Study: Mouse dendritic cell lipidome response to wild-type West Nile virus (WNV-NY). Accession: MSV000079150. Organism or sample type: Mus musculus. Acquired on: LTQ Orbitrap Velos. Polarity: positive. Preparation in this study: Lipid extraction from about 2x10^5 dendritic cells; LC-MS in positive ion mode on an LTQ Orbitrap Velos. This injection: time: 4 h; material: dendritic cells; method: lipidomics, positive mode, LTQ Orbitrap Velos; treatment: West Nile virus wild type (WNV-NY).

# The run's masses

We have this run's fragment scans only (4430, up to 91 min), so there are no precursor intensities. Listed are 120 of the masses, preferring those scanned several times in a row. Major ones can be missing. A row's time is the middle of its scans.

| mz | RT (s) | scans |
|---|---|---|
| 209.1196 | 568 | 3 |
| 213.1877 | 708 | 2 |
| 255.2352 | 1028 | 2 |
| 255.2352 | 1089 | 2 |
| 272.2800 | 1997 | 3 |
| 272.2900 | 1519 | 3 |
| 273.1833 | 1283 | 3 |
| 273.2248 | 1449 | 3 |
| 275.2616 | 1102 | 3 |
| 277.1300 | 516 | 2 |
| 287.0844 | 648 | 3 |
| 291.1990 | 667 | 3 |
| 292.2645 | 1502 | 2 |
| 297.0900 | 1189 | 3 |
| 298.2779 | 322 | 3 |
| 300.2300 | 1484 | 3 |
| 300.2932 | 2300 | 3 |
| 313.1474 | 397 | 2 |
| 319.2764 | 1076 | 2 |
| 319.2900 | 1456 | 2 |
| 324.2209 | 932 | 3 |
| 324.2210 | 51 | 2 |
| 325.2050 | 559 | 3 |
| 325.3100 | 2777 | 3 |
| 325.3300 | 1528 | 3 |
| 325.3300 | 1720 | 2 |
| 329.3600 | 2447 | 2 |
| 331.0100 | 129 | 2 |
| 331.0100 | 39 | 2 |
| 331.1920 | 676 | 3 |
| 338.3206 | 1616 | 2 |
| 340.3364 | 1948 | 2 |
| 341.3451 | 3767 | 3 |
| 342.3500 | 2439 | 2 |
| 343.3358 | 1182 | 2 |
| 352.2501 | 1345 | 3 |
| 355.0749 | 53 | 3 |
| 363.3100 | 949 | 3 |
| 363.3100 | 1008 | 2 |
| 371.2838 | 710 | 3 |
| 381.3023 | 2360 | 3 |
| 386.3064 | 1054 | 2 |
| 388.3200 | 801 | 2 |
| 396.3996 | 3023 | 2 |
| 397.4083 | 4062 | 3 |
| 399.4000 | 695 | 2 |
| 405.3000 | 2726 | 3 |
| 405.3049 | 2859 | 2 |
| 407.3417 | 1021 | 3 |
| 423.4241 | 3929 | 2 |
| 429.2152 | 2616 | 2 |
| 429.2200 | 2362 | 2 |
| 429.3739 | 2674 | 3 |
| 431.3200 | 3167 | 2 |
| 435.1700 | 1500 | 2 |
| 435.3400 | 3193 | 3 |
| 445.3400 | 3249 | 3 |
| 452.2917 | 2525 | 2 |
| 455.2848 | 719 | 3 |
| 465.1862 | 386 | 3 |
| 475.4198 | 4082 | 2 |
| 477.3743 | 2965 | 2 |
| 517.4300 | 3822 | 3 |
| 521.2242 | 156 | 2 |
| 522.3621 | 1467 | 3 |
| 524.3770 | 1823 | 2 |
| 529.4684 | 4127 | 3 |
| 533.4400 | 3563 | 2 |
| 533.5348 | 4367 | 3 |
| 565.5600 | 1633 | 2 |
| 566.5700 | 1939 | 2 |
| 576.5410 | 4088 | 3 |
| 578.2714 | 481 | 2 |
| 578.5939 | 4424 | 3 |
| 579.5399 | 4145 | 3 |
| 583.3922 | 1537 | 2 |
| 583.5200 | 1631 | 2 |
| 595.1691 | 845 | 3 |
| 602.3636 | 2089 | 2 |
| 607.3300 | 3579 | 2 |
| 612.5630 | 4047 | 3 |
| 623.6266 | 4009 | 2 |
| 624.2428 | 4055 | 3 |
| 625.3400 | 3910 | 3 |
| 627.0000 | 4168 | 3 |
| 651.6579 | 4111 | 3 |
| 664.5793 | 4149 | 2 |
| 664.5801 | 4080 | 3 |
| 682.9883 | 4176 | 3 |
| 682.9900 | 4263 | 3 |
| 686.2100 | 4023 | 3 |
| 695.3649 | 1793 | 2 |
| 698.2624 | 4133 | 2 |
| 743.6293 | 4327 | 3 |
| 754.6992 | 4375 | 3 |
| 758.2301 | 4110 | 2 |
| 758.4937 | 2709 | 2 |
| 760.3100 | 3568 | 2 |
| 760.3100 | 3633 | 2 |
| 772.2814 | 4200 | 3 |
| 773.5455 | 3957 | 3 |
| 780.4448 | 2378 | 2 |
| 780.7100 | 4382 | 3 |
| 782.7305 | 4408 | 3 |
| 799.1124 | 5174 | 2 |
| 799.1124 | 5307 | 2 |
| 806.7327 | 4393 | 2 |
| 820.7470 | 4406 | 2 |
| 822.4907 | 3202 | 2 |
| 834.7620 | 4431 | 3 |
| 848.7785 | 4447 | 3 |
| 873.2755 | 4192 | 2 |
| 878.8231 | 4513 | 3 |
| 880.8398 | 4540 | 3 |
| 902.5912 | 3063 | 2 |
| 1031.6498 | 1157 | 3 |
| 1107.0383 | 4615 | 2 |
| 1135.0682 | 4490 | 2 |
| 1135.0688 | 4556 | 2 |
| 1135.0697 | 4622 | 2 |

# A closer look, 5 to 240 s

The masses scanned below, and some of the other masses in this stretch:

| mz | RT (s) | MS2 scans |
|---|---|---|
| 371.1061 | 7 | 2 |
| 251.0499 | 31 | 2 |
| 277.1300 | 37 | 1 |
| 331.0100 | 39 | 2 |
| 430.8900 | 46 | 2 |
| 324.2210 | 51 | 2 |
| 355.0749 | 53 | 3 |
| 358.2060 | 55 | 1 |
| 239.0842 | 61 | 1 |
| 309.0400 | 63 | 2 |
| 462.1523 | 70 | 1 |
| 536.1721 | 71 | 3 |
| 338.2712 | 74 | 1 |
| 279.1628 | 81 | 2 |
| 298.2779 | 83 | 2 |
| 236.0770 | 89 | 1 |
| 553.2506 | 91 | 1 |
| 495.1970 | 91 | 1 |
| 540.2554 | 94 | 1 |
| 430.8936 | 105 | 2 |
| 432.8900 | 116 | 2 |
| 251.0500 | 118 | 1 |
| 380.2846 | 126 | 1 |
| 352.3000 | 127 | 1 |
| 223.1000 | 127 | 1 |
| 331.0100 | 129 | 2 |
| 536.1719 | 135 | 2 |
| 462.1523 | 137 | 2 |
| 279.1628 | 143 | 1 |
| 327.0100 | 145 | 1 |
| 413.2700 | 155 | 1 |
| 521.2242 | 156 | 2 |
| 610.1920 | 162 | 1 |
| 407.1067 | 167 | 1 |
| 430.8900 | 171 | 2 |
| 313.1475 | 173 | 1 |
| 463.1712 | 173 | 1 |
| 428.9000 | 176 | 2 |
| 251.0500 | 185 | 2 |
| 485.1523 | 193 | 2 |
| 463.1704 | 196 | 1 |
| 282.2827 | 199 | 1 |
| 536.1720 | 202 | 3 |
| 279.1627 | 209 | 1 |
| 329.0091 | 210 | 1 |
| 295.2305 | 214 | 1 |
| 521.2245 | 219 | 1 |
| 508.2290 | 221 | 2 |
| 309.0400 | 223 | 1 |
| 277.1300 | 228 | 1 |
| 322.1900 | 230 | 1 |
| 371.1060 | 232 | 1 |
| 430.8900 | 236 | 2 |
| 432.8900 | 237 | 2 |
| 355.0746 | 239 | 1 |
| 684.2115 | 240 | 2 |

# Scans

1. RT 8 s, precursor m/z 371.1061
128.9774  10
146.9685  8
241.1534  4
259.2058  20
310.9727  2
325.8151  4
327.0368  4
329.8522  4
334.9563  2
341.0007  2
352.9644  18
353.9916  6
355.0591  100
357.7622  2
Reads as siloxane background ion. This scan alone may not settle the call.

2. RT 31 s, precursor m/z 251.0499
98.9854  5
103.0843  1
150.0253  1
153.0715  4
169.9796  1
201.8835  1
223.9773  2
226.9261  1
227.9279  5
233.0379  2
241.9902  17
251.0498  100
Reads as inorganic or metal-containing ion.

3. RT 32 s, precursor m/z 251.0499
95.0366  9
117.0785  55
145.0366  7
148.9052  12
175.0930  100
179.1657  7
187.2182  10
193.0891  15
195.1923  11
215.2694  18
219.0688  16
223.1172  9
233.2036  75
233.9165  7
Reads as inorganic or metal-containing ion. This scan alone may not settle the call.

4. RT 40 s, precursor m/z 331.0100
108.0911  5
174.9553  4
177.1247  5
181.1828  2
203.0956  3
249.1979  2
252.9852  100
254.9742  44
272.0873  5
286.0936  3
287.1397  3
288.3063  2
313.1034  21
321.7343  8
Ion formula probably C13H13Cl2N2O2S+.
Assigned peaks:
- 254.9742 C10H5Cl2N2O2+ (loss of C3H8S)

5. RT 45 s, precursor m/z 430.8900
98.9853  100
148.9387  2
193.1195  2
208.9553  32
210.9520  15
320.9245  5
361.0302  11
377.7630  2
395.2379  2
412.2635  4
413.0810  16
Reads as inorganic or metal-containing ion.

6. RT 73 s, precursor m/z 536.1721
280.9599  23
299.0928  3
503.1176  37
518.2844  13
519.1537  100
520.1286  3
Reads as siloxane background ion. This scan alone may not settle the call.

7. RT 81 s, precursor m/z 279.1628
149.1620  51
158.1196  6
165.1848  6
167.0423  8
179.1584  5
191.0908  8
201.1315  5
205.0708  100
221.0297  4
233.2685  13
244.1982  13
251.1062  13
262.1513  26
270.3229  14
Ion formula probably C16H23O4+. This scan alone may not settle the call. Much of the strong signal is not assigned to this ion.

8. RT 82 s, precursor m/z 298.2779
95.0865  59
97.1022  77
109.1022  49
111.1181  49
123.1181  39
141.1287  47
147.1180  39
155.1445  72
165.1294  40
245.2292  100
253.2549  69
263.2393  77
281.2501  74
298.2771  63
The ion is C18H36NO2+. Class: Fatty Acyls.
Assigned peaks:
- 95.0865 C7H11+
- 97.1022 C7H13+
- 109.1022 C8H13+
- 111.1181 C8H15+
- 123.1181 C9H15+
- 141.1287 C9H17O+
- 147.1180 C11H15+
- 155.1445 C10H19O+
- 245.2292 C18H29+ (loss of 2 H2O + NH3)
- 253.2549 C17H33O+ (loss of CH3NO)
- 263.2393 C18H31O+ (loss of H2O + NH3)
- 281.2501 C18H33O2+ (loss of NH3)
- 298.2771 C18H36NO2+ (precursor)

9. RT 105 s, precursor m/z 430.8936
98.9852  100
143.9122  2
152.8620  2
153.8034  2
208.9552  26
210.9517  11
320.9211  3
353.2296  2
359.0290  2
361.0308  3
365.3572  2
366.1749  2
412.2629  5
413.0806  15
Reads as inorganic or metal-containing ion.

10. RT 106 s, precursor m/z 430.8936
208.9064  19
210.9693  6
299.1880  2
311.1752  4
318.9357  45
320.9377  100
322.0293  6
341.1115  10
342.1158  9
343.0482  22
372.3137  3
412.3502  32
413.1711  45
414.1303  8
Reads as inorganic or metal-containing ion. This scan alone may not settle the call.

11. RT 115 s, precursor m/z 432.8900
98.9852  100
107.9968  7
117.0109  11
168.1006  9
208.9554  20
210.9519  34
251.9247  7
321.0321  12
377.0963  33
Reads as inorganic or metal-containing ion.

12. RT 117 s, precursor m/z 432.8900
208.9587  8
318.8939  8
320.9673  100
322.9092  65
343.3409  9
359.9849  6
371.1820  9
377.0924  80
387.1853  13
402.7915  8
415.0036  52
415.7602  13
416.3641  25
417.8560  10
Reads as inorganic or metal-containing ion. This scan alone may not settle the call.

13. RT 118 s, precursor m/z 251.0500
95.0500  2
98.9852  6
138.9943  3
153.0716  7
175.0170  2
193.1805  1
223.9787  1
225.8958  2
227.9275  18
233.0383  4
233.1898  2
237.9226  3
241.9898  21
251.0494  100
Reads as inorganic or metal-containing ion.

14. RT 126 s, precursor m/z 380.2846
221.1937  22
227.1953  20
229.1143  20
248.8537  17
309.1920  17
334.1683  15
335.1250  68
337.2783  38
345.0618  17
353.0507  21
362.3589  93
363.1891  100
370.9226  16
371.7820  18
Losses from the precursor: HNCO to 337.2783.

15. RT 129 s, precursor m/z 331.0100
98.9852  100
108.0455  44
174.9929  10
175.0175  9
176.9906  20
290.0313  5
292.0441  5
By mass alone: 108.0455 C6H6NO+. Formula candidates: C9H8N4O8P+, score 0.25.

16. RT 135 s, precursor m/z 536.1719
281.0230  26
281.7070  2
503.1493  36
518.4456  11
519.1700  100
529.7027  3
Reads as siloxane background ion. This scan alone may not settle the call.

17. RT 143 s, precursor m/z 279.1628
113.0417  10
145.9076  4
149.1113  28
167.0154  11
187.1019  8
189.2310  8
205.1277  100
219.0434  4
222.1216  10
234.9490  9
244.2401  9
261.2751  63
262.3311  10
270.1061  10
Ion formula probably C16H23O4+. This scan alone may not settle the call. Much of the strong signal is not assigned to this ion.

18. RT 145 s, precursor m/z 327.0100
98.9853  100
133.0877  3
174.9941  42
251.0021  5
Ion formula probably C9H19Cl3O4P+.

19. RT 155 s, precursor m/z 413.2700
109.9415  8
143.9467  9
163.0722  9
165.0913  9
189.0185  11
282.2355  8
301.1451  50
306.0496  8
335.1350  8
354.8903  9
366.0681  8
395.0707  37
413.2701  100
[M+Na]+ of C24H38O4; a weak lead is Diisooctyl phthalate, CC(C)CCCCCOC(=O)c1ccccc1C(=O)OCCCCCC(C)C or something close to it.

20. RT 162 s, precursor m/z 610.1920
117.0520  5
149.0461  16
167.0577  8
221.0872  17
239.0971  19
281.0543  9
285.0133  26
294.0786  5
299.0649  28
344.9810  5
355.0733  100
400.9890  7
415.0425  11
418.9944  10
Reads as siloxane background ion.

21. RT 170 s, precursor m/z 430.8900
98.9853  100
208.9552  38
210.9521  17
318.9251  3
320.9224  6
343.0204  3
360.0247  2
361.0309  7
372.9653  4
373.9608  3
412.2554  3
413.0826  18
Reads as inorganic or metal-containing ion.

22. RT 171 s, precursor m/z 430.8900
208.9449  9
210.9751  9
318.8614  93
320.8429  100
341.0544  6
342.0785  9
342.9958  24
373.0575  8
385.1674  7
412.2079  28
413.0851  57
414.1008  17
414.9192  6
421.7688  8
Reads as inorganic or metal-containing ion. This scan alone may not settle the call.

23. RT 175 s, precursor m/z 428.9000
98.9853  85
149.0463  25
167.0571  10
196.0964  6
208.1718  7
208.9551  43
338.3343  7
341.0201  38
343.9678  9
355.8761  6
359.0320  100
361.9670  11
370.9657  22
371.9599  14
Reads as siloxane background ion.

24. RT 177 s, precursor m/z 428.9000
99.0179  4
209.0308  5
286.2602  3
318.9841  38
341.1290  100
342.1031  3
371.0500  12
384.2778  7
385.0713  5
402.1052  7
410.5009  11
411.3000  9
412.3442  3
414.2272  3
Reads as siloxane background ion. This scan alone may not settle the call.

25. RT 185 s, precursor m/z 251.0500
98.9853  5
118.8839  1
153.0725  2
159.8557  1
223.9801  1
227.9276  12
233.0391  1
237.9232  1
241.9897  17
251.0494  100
Reads as inorganic or metal-containing ion.

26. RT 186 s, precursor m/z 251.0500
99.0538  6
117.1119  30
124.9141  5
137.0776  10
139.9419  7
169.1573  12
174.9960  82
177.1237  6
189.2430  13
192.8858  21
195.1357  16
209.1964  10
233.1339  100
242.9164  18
Reads as inorganic or metal-containing ion. This scan alone may not settle the call.

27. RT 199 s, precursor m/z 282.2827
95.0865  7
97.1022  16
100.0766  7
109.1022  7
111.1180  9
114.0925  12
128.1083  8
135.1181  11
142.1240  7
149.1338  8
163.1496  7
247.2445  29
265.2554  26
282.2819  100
Tentatively the lipid FA 18:1 amide (C18H35NO, [M+H]+).
Assigned peaks:
- 95.0865 C7H11+
- 97.1022 C7H13+
- 100.0766 C5H10NO+
- 109.1022 C8H13+
- 111.1180 C8H15+
- 114.0925 C6H12NO+
- 128.1083 C7H14NO+
- 135.1181 C10H15+
- 142.1240 C8H16NO+
- 149.1338 C11H17+
- 247.2445 C18H31+ (loss of H2O + NH3)
- 265.2554 C18H33O+ (loss of NH3)
- 282.2819 C18H36NO+ (precursor)

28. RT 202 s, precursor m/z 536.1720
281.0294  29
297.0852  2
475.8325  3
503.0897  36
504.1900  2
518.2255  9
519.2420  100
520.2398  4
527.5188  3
Reads as siloxane background ion. This scan alone may not settle the call.

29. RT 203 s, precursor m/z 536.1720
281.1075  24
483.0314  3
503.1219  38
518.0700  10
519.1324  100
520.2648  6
Reads as siloxane background ion. This scan alone may not settle the call.

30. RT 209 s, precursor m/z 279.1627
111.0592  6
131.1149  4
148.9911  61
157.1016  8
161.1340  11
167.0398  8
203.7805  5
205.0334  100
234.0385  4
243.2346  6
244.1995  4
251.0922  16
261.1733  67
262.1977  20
Ion formula probably C16H23O4+. This scan alone may not settle the call. Much of the strong signal is not assigned to this ion.

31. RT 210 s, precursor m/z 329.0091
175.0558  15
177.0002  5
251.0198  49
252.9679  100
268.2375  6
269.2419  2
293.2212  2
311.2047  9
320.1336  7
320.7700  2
Formula candidates: C15H9N2O3S2+, score 0.08.

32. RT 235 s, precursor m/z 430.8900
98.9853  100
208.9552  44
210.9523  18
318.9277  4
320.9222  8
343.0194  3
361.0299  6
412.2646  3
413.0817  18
Reads as inorganic or metal-containing ion.

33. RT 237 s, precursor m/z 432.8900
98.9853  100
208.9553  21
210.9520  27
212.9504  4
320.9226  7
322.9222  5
Reads as inorganic or metal-containing ion.

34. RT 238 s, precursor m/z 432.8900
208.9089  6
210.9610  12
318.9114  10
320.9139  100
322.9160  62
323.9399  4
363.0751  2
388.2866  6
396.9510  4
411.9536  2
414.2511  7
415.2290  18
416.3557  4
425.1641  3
Reads as inorganic or metal-containing ion. This scan alone may not settle the call.

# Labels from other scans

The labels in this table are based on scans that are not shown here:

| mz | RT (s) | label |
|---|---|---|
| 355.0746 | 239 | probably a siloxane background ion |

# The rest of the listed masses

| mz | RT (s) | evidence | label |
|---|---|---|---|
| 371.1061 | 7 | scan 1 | probably a siloxane background ion |
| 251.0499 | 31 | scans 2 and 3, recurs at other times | probably an inorganic or metal-containing ion (perhaps background, or a peak's tail) |
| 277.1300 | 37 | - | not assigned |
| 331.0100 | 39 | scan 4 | tentatively C13H13Cl2N2O2S+ |
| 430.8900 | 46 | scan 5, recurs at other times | probably an inorganic or metal-containing ion (perhaps background, or a peak's tail) |
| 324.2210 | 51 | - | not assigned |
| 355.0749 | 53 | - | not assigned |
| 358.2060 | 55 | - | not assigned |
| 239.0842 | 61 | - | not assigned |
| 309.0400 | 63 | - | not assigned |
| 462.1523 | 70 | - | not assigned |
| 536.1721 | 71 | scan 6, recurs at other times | probably a siloxane background ion (perhaps background, or a peak's tail) |
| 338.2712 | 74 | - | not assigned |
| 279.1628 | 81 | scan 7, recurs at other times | tentatively C16H23O4+ (the spectrum may be mixed) (perhaps background, or a peak's tail) |
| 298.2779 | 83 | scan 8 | C18H36NO2+ |
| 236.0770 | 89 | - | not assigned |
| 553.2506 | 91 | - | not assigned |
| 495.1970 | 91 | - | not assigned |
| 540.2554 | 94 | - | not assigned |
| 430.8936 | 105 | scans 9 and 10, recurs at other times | probably an inorganic or metal-containing ion (perhaps background, or a peak's tail) |
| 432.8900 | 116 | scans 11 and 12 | probably an inorganic or metal-containing ion |
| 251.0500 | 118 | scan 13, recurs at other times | probably an inorganic or metal-containing ion (perhaps background, or a peak's tail) |
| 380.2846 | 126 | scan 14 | not assigned |
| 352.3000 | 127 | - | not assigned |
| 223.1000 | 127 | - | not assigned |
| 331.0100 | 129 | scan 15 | not assigned |
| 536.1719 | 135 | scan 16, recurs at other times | probably a siloxane background ion (perhaps background, or a peak's tail) |
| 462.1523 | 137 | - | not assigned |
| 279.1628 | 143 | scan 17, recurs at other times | tentatively C16H23O4+ (the spectrum may be mixed) (perhaps background, or a peak's tail) |
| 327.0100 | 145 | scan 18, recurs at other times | tentatively C9H19Cl3O4P+ (perhaps background, or a peak's tail) |
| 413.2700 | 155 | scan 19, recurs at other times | tentatively Diisooctyl phthalate or an isomer, C24H38O4 [M+Na]+, usually a lab contaminant (perhaps background, or a peak's tail) |
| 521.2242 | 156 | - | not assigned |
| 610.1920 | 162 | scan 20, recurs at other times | probably a siloxane background ion (perhaps background, or a peak's tail) |
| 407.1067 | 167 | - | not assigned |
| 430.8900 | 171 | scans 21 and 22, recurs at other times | probably an inorganic or metal-containing ion (perhaps background, or a peak's tail) |
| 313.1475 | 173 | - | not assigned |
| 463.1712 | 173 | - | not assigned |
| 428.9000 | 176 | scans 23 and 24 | probably a siloxane background ion |
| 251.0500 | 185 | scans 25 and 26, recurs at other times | probably an inorganic or metal-containing ion (perhaps background, or a peak's tail) |
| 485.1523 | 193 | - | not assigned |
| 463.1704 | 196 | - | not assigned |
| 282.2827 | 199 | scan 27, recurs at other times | tentatively FA 18:1 amide, C18H35NO [M+H]+, usually a lab contaminant (perhaps background, or a peak's tail) |
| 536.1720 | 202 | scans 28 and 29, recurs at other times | probably a siloxane background ion (perhaps background, or a peak's tail) |
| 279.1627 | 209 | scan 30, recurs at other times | tentatively C16H23O4+ (the spectrum may be mixed) (perhaps background, or a peak's tail) |
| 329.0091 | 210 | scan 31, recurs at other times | not assigned (perhaps background, or a peak's tail) |
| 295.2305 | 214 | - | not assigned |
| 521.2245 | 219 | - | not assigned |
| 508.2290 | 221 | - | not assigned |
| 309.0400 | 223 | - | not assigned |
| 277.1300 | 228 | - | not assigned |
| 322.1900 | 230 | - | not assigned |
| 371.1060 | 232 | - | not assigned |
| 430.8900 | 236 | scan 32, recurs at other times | probably an inorganic or metal-containing ion (perhaps background, or a peak's tail) |
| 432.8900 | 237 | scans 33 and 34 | probably an inorganic or metal-containing ion |
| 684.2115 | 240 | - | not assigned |